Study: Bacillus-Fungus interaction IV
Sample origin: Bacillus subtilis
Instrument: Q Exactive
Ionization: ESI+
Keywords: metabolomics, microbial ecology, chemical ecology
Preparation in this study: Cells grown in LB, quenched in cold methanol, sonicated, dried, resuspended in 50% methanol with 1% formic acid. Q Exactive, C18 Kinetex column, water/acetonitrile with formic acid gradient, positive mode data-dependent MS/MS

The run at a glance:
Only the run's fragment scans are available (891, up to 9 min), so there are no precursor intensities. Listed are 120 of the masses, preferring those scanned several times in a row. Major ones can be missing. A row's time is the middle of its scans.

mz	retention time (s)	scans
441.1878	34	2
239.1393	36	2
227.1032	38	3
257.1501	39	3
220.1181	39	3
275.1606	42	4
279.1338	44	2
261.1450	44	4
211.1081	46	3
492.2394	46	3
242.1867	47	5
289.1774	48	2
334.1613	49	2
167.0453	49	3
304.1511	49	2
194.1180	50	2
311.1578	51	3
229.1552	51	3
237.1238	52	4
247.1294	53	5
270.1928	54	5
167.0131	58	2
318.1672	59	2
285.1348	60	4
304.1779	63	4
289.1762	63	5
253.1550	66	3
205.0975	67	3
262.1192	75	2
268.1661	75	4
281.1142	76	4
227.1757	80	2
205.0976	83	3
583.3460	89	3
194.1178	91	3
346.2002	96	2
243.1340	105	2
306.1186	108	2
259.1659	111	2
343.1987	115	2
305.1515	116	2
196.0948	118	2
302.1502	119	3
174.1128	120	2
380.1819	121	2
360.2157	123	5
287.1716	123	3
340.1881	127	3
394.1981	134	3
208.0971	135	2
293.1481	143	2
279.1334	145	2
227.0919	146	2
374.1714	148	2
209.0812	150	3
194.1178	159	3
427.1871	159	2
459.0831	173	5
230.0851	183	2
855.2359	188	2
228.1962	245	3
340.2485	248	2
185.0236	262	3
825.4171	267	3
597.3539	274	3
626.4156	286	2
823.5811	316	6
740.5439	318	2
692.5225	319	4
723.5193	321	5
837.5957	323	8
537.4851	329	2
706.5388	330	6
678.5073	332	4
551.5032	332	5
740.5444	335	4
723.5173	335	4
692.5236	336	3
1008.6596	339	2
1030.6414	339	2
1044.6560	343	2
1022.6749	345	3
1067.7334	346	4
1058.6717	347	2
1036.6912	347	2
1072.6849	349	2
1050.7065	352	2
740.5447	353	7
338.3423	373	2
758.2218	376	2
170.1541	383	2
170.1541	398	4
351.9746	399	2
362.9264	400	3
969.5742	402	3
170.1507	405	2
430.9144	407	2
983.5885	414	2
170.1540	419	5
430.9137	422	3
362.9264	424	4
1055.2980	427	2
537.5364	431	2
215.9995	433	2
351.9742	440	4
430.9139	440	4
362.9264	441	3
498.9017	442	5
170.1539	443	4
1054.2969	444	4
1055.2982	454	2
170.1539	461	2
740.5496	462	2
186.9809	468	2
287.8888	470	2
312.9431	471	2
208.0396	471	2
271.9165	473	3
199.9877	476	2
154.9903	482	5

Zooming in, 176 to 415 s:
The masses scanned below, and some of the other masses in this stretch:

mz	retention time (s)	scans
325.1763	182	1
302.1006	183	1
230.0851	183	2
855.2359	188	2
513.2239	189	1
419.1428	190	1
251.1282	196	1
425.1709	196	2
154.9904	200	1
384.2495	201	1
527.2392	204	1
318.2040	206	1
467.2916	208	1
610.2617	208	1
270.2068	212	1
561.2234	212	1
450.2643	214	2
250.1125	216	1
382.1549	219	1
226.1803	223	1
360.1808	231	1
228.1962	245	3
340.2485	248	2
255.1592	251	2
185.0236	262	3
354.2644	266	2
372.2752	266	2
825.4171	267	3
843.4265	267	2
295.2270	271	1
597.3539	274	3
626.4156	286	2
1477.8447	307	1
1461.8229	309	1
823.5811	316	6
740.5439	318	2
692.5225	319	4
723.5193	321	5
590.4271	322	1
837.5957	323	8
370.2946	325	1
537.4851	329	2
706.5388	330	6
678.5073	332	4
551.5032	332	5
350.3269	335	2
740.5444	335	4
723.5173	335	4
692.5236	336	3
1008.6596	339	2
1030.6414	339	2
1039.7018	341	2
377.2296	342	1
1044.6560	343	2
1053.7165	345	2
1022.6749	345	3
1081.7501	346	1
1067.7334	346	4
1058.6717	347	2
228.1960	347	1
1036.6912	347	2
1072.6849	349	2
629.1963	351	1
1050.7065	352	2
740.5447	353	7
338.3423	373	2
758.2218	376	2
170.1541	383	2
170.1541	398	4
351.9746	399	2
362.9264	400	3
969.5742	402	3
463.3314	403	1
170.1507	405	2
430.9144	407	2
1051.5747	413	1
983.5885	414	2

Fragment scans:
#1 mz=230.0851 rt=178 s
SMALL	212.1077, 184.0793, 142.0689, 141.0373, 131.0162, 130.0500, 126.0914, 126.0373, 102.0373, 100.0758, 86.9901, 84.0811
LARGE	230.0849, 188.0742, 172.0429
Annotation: Best ion formula, uncertain: C10H16NO3S+. Confidence 0.51.
Peaks: 230.0849: precursor; 188.0742: C8H14NO2S+ (C2H2O lost); 184.0793: C9H14NOS+ (CH2O2 lost); 172.0429: C7H10NO2S+ (C3H6O lost); 142.0689: C7H12NS+ (C3H4O3 lost); 131.0162: C5H7O2S+ (C5H9NO lost); 130.0500: C5H8NO3+ (C5H8S lost); 126.0914: C7H12NO+ (C3H4O2S lost); 126.0373: C6H8NS+ (C4H8O3 lost); 84.0811: C5H10N+ (C5H6O3S lost)

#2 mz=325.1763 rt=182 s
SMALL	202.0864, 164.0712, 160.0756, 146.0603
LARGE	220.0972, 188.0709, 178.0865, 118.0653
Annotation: Best ion formula, uncertain: C16H25N2O5+. Confidence 0.62.
Peaks: 220.0972: C12H14NO3+ (C4H11NO2 lost); 178.0865: C10H12NO2+ (C6H13NO3 lost); 164.0712: C9H10NO2+ (C7H15NO3 lost); 160.0756: C10H10NO+ (C6H15NO4 lost); 146.0603: C9H8NO+ (C7H17NO4 lost); 118.0653: C8H8N+
Candidates for C16H21NO5 [M+NH4]+, with the chance of each: CCCC(=O)OC(c1ccccc1)C(NC(C)=O)C(=O)OC (in silico): 0.10; none of these: 0.90

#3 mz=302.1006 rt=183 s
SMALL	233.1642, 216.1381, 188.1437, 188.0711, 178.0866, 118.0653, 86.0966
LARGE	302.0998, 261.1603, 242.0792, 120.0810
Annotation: Likely formula C14H17NO5 ([M+Na]+, ion C14H17NNaO5+). Confidence 0.90.
Peaks: 302.0998: precursor; 242.0792: C12H13NNaO3+ (C2H4O2 lost); 188.0711: C11H10NO2+ (C3H7NaO3 lost); 120.0810: C8H10N+ (C6H7NaO5 lost); 118.0653: C8H8N+ (C6H9NaO5 lost); 86.0966: C5H12N+
Candidates for C14H17NO5 [M+Na]+, with the chance of each: methyl (2R,3S)-2-acetamido-3-acetyloxy-3-phenylpropanoate, COC(=O)C(NC(C)=O)C(OC(C)=O)c1ccccc1: 0.41; methyl (2R,3S)-3-acetamido-2-acetyloxy-3-phenylpropanoate, COC(=O)C(OC(C)=O)C(NC(C)=O)c1ccccc1: 0.06; dimethyl (2R,3S)-2-acetamido-3-phenylbutanedioate, COC(=O)C(NC(C)=O)C(C(=O)OC)c1ccccc1: 0.03; methyl 3-(2-acetamidophenyl)-3-acetyloxypropanoate, COC(=O)CC(OC(C)=O)c1ccccc1NC(C)=O: 0.03; none of these: 0.47

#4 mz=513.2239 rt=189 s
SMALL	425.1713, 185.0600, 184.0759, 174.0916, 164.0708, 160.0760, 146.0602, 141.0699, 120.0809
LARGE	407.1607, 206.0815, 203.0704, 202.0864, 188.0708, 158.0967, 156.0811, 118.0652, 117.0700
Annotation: Best ion formula, uncertain: C27H33N2O8+. Confidence 0.59.
Peaks: 425.1713: C23H25N2O6+ (C4H8O2 lost); 407.1607: C23H23N2O5+ (C4H10O3 lost); 206.0815: C11H12NO3+; 203.0704: C12H11O3+; 202.0864: C12H12NO2+; 188.0708: C11H10NO2+; 185.0600: C12H9O2+; 184.0759: C12H10NO+; 174.0916: C11H12NO+; 164.0708: C9H10NO2+; 160.0760: C10H10NO+; 158.0967: C11H12N+; 156.0811: C11H10N+; 146.0602: C9H8NO+; 141.0699: C11H9+; 120.0809: C8H10N+; 118.0652: C8H8N+; 117.0700: C9H9+

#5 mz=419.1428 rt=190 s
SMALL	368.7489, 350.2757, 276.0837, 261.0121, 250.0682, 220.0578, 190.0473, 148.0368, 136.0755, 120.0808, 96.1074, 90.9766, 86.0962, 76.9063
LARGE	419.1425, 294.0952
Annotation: [M+Na]+ of C18H24N2O8; best candidate, uncertain: [C-]#[N+]C(C(=O)OCC(O)C(O)C(O)C(O)COC(=O)C([N+]#[C-])=C(C)C)=C(C)C. Confidence 0.56.
Peaks: 419.1425: precursor; 294.0952: C12H17NNaO6+ (C6H7NO2 lost); 276.0837: C12H15NNaO5+ (C6H9NO3 lost); 261.0121: C9H6N2NaO6+ (C9H18O2 lost); 250.0682: C10H13NNaO5+ (C8H11NO3 lost); 220.0578: C9H11NNaO4+ (C9H13NO4 lost); 190.0473: C8H9NNaO3+; 148.0368: C6H7NNaO2+; 136.0755: C8H10NO+; 120.0808: C8H10N+; 86.0962: C5H12N+
Candidates for C18H24N2O8 [M+Na]+, with the chance of each: [C-]#[N+]C(C(=O)OCC(O)C(O)C(O)C(O)COC(=O)C([N+]#[C-])=C(C)C)=C(C)C: 0.56; CC(C)=C(C#N)C(=O)OCC(O)C(O)C(O)C(O)COC(=O)C(C#N)=C(C)C: 0.08; none of these: 0.36

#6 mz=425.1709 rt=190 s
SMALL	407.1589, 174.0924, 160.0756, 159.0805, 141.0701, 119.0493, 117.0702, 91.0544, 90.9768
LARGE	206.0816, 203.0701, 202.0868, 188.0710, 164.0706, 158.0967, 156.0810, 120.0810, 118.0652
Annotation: Likely formula C23H24N2O6 ([M+H]+, ion C23H25N2O6+). Confidence 0.75. Likely class: Carboxylic acids and derivatives.
Peaks: 206.0816: C11H12NO3+; 203.0701: C12H11O3+; 202.0868: C12H12NO2+; 188.0710: C11H10NO2+; 174.0924: C11H12NO+; 164.0706: C9H10NO2+; 160.0756: C10H10NO+; 159.0805: C11H11O+; 158.0967: C11H12N+; 156.0810: C11H10N+; 141.0701: C11H9+; 120.0810: C8H10N+; 119.0493: C8H7O+; 118.0652: C8H8N+; 117.0702: C9H9+; 91.0544: C7H7+

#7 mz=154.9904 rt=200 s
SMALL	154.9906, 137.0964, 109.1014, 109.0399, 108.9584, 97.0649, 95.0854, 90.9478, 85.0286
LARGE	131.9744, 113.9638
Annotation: Likely iron adduct ion: FeC4H7N2O+. Confidence 0.92.

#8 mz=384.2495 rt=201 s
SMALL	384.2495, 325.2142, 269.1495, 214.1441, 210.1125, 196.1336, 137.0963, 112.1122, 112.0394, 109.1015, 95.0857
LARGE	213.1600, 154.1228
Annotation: Likely formula C19H33N3O5 ([M+H]+, ion C19H34N3O5+). Confidence 0.78.
Peaks: 384.2495: precursor; 269.1495: C13H21N2O4+ (C6H13NO lost); 213.1600: C11H21N2O2+ (C8H13NO3 lost); 196.1336: C11H18NO2+ (C8H16N2O3 lost); 154.1228: C9H16NO+; 137.0963: C9H13O+; 109.1015: C8H13+; 95.0857: C7H11+

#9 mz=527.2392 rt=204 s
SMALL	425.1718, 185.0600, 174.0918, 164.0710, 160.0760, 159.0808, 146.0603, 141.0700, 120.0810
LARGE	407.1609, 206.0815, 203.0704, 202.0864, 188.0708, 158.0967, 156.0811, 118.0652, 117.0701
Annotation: Small ions: 158.0967 C11H12N+, 156.0811 C11H10N+, 141.0700 C11H9+, 120.0810 C8H10N+, 118.0652 C8H8N+, 117.0701 C9H9+. Possible markers: 120.0810 (phenylalanine immonium). Tentative formulas, best first: C28H35N2O8+ 0.44. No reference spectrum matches.

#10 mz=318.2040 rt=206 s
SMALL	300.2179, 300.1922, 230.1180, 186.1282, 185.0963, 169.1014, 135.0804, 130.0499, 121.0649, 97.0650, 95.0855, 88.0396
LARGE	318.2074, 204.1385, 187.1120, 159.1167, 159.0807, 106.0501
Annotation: Best ion formula, uncertain: C19H28NO3+. Confidence 0.72.
Peaks: 318.2074: precursor; 230.1180: C14H16NO2+ (C5H12O lost); 204.1385: C13H18NO+ (C6H10O2 lost); 187.1120: C13H15O+ (C6H13NO2 lost); 186.1282: C13H16N+ (C6H12O3 lost); 185.0963: C13H13O+ (C6H15NO2 lost); 169.1014: C13H13+ (C6H15NO3 lost); 159.1167: C12H15+ (C7H13NO3 lost); 159.0807: C11H11O+ (C8H17NO2 lost); 135.0804: C9H11O+ (C10H17NO2 lost); 130.0499: C5H8NO3+ (C14H20 lost); 121.0649: C8H9O+ (C11H19NO2 lost); 106.0501: C3H8NO3+; 97.0650: C6H9O+; 95.0855: C7H11+; 88.0396: C3H6NO2+

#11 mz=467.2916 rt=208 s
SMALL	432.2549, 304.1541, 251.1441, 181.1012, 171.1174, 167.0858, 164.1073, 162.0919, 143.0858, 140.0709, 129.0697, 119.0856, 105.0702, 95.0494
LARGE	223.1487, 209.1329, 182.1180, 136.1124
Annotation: Best ion formula, uncertain: C28H39N2O4+. Confidence 0.63.
Peaks: 432.2549: C28H34NO3+ (H2O + NH3 lost); 304.1541: C17H22NO4+ (C11H17N lost); 251.1441: C18H19O+; 223.1487: C17H19+; 209.1329: C16H17+; 182.1180: C10H16NO2+; 181.1012: C14H13+; 171.1174: C13H15+; 167.0858: C13H11+; 164.1073: C10H14NO+; 162.0919: C10H12NO+; 143.0858: C11H11+; 140.0709: C7H10NO2+; 136.1124: C9H14N+; 129.0697: C10H9+; 119.0856: C9H11+; 105.0702: C8H9+; 95.0494: C6H7O+

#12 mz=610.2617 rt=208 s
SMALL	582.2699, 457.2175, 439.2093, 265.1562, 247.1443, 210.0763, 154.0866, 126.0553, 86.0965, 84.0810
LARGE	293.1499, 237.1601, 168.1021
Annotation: Small ions: 84.0810 C5H10N+. Tentative formulas, best first: C28H40N3O12+ 0.16. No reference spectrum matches.

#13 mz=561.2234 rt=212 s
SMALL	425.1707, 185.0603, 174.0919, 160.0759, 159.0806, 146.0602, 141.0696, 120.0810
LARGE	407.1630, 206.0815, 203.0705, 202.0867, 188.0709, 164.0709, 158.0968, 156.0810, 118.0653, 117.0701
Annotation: Small ions: 158.0968 C11H12N+, 156.0810 C11H10N+, 141.0696 C11H9+, 120.0810 C8H10N+, 118.0653 C8H8N+, 117.0701 C9H9+. Tentative formulas, best first: C31H33N2O8+ 0.26. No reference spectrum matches.

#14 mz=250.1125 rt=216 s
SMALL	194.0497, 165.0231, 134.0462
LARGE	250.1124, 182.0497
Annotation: [M+H]+ of C11H15N5S; best candidate, uncertain: N-(3-methylbut-2-enyl)-2-methylsulfanyl-7H-purin-6-amine, CSc1nc(NCC=C(C)C)c2[nH]cnc2n1. Confidence 0.61.
Peaks: 250.1124: precursor; 194.0497: C7H8N5S+ (C4H8 lost); 182.0497: C6H8N5S+ (C5H8 lost); 134.0462: C5H4N5+ (C6H12S lost)
Candidates for C11H15N5S [M+H]+, with the chance of each: N-(3-methylbut-2-enyl)-2-methylsulfanyl-7H-purin-6-amine, CSc1nc(NCC=C(C)C)c2[nH]cnc2n1: 0.61; none of these: 0.39

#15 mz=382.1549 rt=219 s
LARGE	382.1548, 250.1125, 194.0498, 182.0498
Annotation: Likely CSc1nc(NCC=C(C)C)c2ncn(C3OC(CO)C(O)C3O)c2n1 (C16H23N5O4S, [M+H]+). Confidence 0.78. Likely class: Purine nucleosides.
Peaks: 382.1548: precursor; 250.1125: C11H16N5S+ from *n1cnc2c(NCC=C(C)C)nc(SC)nc21; 194.0498: C7H8N5S+ (C9H16O4 lost); 182.0498: C6H8N5S+
Candidates for C16H23N5O4S [M+H]+, with the chance of each: CSc1nc(NCC=C(C)C)c2ncn(C3OC(CO)C(O)C3O)c2n1: 0.78; none of these: 0.22

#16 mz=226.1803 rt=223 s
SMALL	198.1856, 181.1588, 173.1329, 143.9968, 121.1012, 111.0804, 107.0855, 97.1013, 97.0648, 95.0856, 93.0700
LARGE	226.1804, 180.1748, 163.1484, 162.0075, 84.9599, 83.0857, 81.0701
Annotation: Best ion formula, uncertain: C13H24NO2+. Confidence 0.80.
Peaks: 226.1804: precursor; 198.1856: C12H24NO+ (CO lost); 181.1588: C12H21O+ (CH3NO lost); 180.1748: C12H22N+ (CH2O2 lost); 173.1329: C13H17+ (2 H2O + NH3 lost); 163.1484: C12H19+ (CH5NO2 lost); 121.1012: C9H13+ (C4H11NO2 lost); 111.0804: C7H11O+ (C6H13NO lost); 107.0855: C8H11+ (C5H13NO2 lost); 97.1013: C7H13+ (C6H11NO2 lost); 97.0648: C6H9O+ (C7H15NO lost); 95.0856: C7H11+ (C6H13NO2 lost); 93.0700: C7H9+ (C6H15NO2 lost); 83.0857: C6H11+ (C7H13NO2 lost); 81.0701: C6H9+ (C7H15NO2 lost)

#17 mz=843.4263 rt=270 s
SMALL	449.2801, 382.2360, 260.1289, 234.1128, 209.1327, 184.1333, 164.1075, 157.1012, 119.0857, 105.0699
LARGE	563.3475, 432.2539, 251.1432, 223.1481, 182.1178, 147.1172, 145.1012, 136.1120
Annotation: Best ion formula, uncertain: C44H63N2O14+. Confidence 0.67.
Peaks: 563.3475: C34H47N2O5+; 449.2801: C28H37N2O3+; 432.2539: C28H34NO3+; 382.2360: C21H34O6+•; 260.1289: C15H18NO3+; 251.1432: C18H19O+; 234.1128: C13H16NO3+; 223.1481: C17H19+; 209.1327: C16H17+; 184.1333: C10H18NO2+; 182.1178: C10H16NO2+; 164.1075: C10H14NO+; 157.1012: C12H13+; 147.1172: C11H15+; 145.1012: C11H13+; 136.1120: C9H14N+; 119.0857: C9H11+; 105.0699: C8H9+

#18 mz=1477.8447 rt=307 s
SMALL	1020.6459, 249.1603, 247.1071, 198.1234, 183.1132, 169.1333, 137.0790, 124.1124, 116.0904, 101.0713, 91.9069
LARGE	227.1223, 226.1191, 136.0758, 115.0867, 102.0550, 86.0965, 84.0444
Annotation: Tentatively CCC(C)CCCCCCCCCCCCC(=O)NC(CCC(=O)O)C(=O)NC(CCCN)C(=O)NC1Cc2ccc(cc2)OC(=O)C(C(C)CC)NC(=O)C(Cc2ccc(O)cc2)NC(=O)C(CCC(N)=O)NC(=O)C2CCCN2C(=O)C(C)(C)NC(=O)C(CCC(=O)O)NC(=O)C(C(C)O)NC1=O or a related isomer (C74H114N12O19, [M+H]+). Confidence 0.51. Likely class: Peptidomimetics. What was isolated is the M+2 isotope of that ion.

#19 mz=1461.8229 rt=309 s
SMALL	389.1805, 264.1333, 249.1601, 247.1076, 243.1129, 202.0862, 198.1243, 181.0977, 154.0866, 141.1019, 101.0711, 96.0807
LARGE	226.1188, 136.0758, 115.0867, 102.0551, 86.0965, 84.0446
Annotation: Tentatively CCC(C)C1NC(=O)C(Cc2ccc(O)cc2)NC(=O)C(CCC(N)=O)NC(=O)C2CCCN2C(=O)C(C(C)C)NC(=O)C(CCC(=O)O)NC(=O)C(C(C)O)NC(=O)C(NC(=O)C(CCCN)NC(=O)C(CCC(=O)O)NC(=O)CCCCCCCCCCCC(C)C)Cc2ccc(cc2)OC1=O or a related isomer (C73H112N12O19, [M+H]+). Confidence 0.52. Likely class: Peptidomimetics.
Peaks: 249.1601: C14H21N2O2+; 247.1076: C13H15N2O3+; 243.1129: C14H15N2O2+; 226.1188: C10H16N3O3+; 202.0862: C12H12NO2+; 198.1243: C9H16N3O2+; 181.0977: C9H13N2O2+; 154.0866: C8H12NO2+; 141.1019: C7H13N2O+; 136.0758: C8H10NO+; 115.0867: C5H11N2O+; 102.0551: C4H8NO2+; 101.0711: C4H9N2O+; 96.0807: C6H10N+; 86.0965: C5H12N+; 84.0446: C4H6NO+

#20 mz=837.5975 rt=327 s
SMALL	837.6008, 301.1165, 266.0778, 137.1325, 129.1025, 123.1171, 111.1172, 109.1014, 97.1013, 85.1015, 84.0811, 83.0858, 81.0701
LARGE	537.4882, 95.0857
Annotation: Likely formula C43H85N2O11P ([M+H]+, ion C43H86N2O11P+). Confidence 0.82. Likely class: Glycerophospholipids.
Peaks: 837.6008: precursor; 537.4882: C34H65O4+; 301.1165: C9H22N2O7P+; 129.1025: C6H13N2O+; 123.1171: C9H15+; 111.1172: C8H15+; 109.1014: C8H13+; 97.1013: C7H13+; 95.0857: C7H11+; 85.1015: C6H13+; 84.0811: C5H10N+; 83.0858: C6H11+; 81.0701: C6H9+
Candidates for C43H85N2O11P [M+H]+, with the chance of each: CCCCCCCCCCCCCCCC(=O)OC(COC(=O)CCCCCCCCCCCCCC)COP(=O)(O)OCC(O)COC(=O)C(N)CCCCN: 0.17; CCCCCCCCCCCCCCCC(=O)OCC(COP(=O)(O)OCC(O)COC(=O)C(N)CCCCN)OC(=O)CCCCCCCCCCCCCC (in silico): 0.06; none of these: 0.77

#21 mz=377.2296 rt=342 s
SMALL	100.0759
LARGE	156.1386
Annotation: Small ions: 156.1386 C9H18NO+, 100.0759 C5H10NO+. Formula: undetermined. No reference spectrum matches.

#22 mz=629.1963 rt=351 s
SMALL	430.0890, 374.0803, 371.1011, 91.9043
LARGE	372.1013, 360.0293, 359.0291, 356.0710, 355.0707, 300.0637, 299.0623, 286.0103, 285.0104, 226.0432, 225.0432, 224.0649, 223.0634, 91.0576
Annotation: Formula: undetermined. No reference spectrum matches.

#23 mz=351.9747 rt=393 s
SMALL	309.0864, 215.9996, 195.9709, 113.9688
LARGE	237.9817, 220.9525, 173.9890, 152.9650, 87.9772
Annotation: Likely inorganic or metal-containing ion. Confidence 0.80.

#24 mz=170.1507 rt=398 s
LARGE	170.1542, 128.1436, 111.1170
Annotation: Formula: undetermined. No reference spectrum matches.

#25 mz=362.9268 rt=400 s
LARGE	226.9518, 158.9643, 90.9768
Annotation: Likely salt cluster ion. Confidence 0.80.

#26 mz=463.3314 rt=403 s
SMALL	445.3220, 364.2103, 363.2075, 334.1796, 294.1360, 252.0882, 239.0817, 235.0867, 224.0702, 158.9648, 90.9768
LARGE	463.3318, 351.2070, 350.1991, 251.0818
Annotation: Tentatively 1,4-bis(octylamino)anthracene-9,10-dione, CCCCCCCCNc1ccc(NCCCCCCCC)c2c1C(=O)c1ccccc1C2=O or a related isomer (C30H42N2O2, [M+H]+). Confidence 0.53.
Peaks: 463.3318: precursor; 363.2075: C23H27N2O2+ (C7H16 lost); 351.2070: C22H27N2O2+ (C8H16 lost); 350.1991: C22H26N2O2+•; 251.0818: C15H11N2O2+; 239.0817: C14H11N2O2+
Candidates for C30H42N2O2 [M+H]+, with the chance of each: 1,4-bis(octylamino)anthracene-9,10-dione, CCCCCCCCNc1ccc(NCCCCCCCC)c2c1C(=O)c1ccccc1C2=O: 0.26; 1,4-bis(2-ethylhexylamino)anthracene-9,10-dione, CCCCC(CC)CNc1ccc(NCC(CC)CCCC)c2c1C(=O)c1ccccc1C2=O: 0.26; none of these: 0.48

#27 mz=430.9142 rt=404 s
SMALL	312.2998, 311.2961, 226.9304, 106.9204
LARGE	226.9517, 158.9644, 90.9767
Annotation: Likely salt cluster ion. Confidence 0.84.

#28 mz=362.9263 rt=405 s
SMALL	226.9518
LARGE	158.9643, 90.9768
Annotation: Likely salt cluster ion. Confidence 0.80.

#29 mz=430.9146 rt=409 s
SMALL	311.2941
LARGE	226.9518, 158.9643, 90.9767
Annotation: Likely salt cluster ion. Confidence 0.84.

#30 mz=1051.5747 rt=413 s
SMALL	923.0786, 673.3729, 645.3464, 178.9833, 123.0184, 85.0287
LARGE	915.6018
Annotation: Small ions: 123.0184 C5H3N2O2+, 85.0287 C4H5O2+. Formula: undetermined. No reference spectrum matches.

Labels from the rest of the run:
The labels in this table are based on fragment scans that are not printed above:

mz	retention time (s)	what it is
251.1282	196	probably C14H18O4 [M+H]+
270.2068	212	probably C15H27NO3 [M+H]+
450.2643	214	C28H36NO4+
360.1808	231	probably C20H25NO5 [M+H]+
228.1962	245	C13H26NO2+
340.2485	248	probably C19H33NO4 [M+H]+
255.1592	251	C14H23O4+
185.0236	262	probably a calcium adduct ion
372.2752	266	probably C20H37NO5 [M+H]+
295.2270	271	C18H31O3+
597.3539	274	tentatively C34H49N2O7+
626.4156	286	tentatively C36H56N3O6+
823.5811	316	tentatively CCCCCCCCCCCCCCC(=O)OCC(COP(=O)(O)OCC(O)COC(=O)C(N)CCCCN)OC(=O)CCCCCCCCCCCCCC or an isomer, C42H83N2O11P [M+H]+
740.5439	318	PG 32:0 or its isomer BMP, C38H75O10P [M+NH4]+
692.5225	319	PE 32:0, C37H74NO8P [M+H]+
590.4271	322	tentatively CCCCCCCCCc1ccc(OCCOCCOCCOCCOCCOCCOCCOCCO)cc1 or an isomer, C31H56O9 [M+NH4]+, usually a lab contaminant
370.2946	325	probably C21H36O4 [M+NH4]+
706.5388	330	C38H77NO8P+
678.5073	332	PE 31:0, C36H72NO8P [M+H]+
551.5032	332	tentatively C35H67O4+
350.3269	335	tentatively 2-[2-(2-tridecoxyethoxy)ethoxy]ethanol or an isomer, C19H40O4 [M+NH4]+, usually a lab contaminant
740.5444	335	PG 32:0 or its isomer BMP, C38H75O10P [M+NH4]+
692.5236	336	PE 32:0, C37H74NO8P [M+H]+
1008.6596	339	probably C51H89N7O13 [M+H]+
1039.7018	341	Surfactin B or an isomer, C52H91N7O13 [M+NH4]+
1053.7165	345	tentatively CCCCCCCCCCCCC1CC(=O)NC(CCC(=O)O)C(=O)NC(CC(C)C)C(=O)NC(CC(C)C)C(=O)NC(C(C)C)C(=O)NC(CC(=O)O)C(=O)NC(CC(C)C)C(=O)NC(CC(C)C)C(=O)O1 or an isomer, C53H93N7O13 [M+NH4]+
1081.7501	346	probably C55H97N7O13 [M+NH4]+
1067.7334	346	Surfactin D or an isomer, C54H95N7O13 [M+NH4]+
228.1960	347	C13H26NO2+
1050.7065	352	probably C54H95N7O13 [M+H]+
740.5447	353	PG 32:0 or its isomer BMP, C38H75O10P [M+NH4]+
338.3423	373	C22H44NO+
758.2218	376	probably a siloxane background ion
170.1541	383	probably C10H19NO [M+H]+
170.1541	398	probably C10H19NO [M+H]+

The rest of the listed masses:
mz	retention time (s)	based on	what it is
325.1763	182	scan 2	tentatively C16H25N2O5+
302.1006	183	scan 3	probably C14H17NO5 [M+Na]+
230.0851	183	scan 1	tentatively C10H16NO3S+
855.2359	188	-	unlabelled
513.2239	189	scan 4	tentatively C27H33N2O8+
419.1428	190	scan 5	tentatively [C-]#[N+]C(C(=O)OCC(O)C(O)C(O)C(O)COC(=O)C([N+]#[C-])=C(C)C)=C(C)C, C18H24N2O8 [M+Na]+
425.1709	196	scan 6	probably C23H24N2O6 [M+H]+
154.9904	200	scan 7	probably an iron adduct ion
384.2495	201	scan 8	probably C19H33N3O5 [M+H]+
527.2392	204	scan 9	unlabelled
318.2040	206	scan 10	tentatively C19H28NO3+
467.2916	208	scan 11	tentatively C28H39N2O4+
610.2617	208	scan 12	unlabelled
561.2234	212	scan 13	unlabelled
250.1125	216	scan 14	tentatively N-(3-methylbut-2-enyl)-2-methylsulfanyl-7H-purin-6-amine, C11H15N5S [M+H]+
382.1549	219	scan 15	likely CSc1nc(NCC=C(C)C)c2ncn(C3OC(CO)C(O)C3O)c2n1, C16H23N5O4S [M+H]+
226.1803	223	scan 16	tentatively C13H24NO2+
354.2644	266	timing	probably [M+H-H2O]+ of the molecule that gives 372.2752 (C20H37NO5)
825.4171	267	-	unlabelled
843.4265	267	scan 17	tentatively C44H63N2O14+
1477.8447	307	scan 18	perhaps an isotope peak of C74H115N12O19+
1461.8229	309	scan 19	tentatively CCC(C)C1NC(=O)C(Cc2ccc(O)cc2)NC(=O)C(CCC(N)=O)NC(=O)C2CCCN2C(=O)C(C(C)C)NC(=O)C(CCC(=O)O)NC(=O)C(C(C)O)NC(=O)C(NC(=O)C(CCCN)NC(=O)C(CCC(=O)O)NC(=O)CCCCCCCCCCCC(C)C)Cc2ccc(cc2)OC1=O or an isomer, C73H112N12O19 [M+H]+
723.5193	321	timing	probably [M+H]+ of the molecule that gives 740.5439 (PG 32:0 or its isomer BMP)
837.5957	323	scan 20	probably C43H85N2O11P [M+H]+
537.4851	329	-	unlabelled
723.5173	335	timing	probably [M+H]+ of the molecule that gives 740.5444 (PG 32:0 or its isomer BMP)
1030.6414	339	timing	probably [M+Na]+ of the molecule that gives 1008.6596 (C51H89N7O13)
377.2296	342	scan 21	unlabelled
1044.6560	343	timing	probably [M+Na]+ of the molecule that gives 1039.7018 (Surfactin B or an isomer)
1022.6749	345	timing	probably [M+H]+ of the molecule that gives 1039.7018 (Surfactin B or an isomer)
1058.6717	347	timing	probably [M+Na]+ of the molecule that gives 1053.7165 (C53H93N7O13)
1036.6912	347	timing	probably [M+H]+ of the molecule that gives 1053.7165 (C53H93N7O13)
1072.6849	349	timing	probably [M+Na]+ of the molecule that gives 1067.7334 (Surfactin D or an isomer)
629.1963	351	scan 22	unlabelled
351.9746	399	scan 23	probably an inorganic or metal-containing ion
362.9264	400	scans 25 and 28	probably a salt cluster ion
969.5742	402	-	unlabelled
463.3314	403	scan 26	tentatively 1,4-bis(octylamino)anthracene-9,10-dione or an isomer, C30H42N2O2 [M+H]+, usually a lab contaminant
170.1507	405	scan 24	unlabelled
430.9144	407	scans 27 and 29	probably a salt cluster ion
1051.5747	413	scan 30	unlabelled
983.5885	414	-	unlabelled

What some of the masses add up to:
- At 266 s, 2 masses probably come from one molecule, C20H37NO5: 372.2752 [M+H]+ and 354.2644 [M+H-H2O]+.
- At 318 s, 2 masses probably come from one molecule, PG 32:0 or its isomer BMP (C38H75O10P): 740.5439 [M+NH4]+ and 723.5193 [M+H]+.
- At 335 s, 2 masses probably come from one molecule, PG 32:0 or its isomer BMP (C38H75O10P): 740.5444 [M+NH4]+ and 723.5173 [M+H]+.
- At 339 s, 2 masses probably come from one molecule, C51H89N7O13: 1008.6596 [M+H]+ and 1030.6414 [M+Na]+.
- At 341 s, 3 masses probably come from one molecule, Surfactin B or an isomer (C52H91N7O13): 1039.7018 [M+NH4]+, 1022.6749 [M+H]+ and 1044.6560 [M+Na]+.
- At 345 s, 3 masses probably come from one molecule, tentatively CCCCCCCCCCCCC1CC(=O)NC(CCC(=O)O)C(=O)NC(CC(C)C)C(=O)NC(CC(C)C)C(=O)NC(C(C)C)C(=O)NC(CC(=O)O)C(=O)NC(CC(C)C)C(=O)NC(CC(C)C)C(=O)O1 or an isomer (C53H93N7O13): 1053.7165 [M+NH4]+, 1036.6912 [M+H]+ and 1058.6717 [M+Na]+.
- At 346 s, 2 masses probably come from one molecule, Surfactin D or an isomer (C54H95N7O13): 1067.7334 [M+NH4]+ and 1072.6849 [M+Na]+.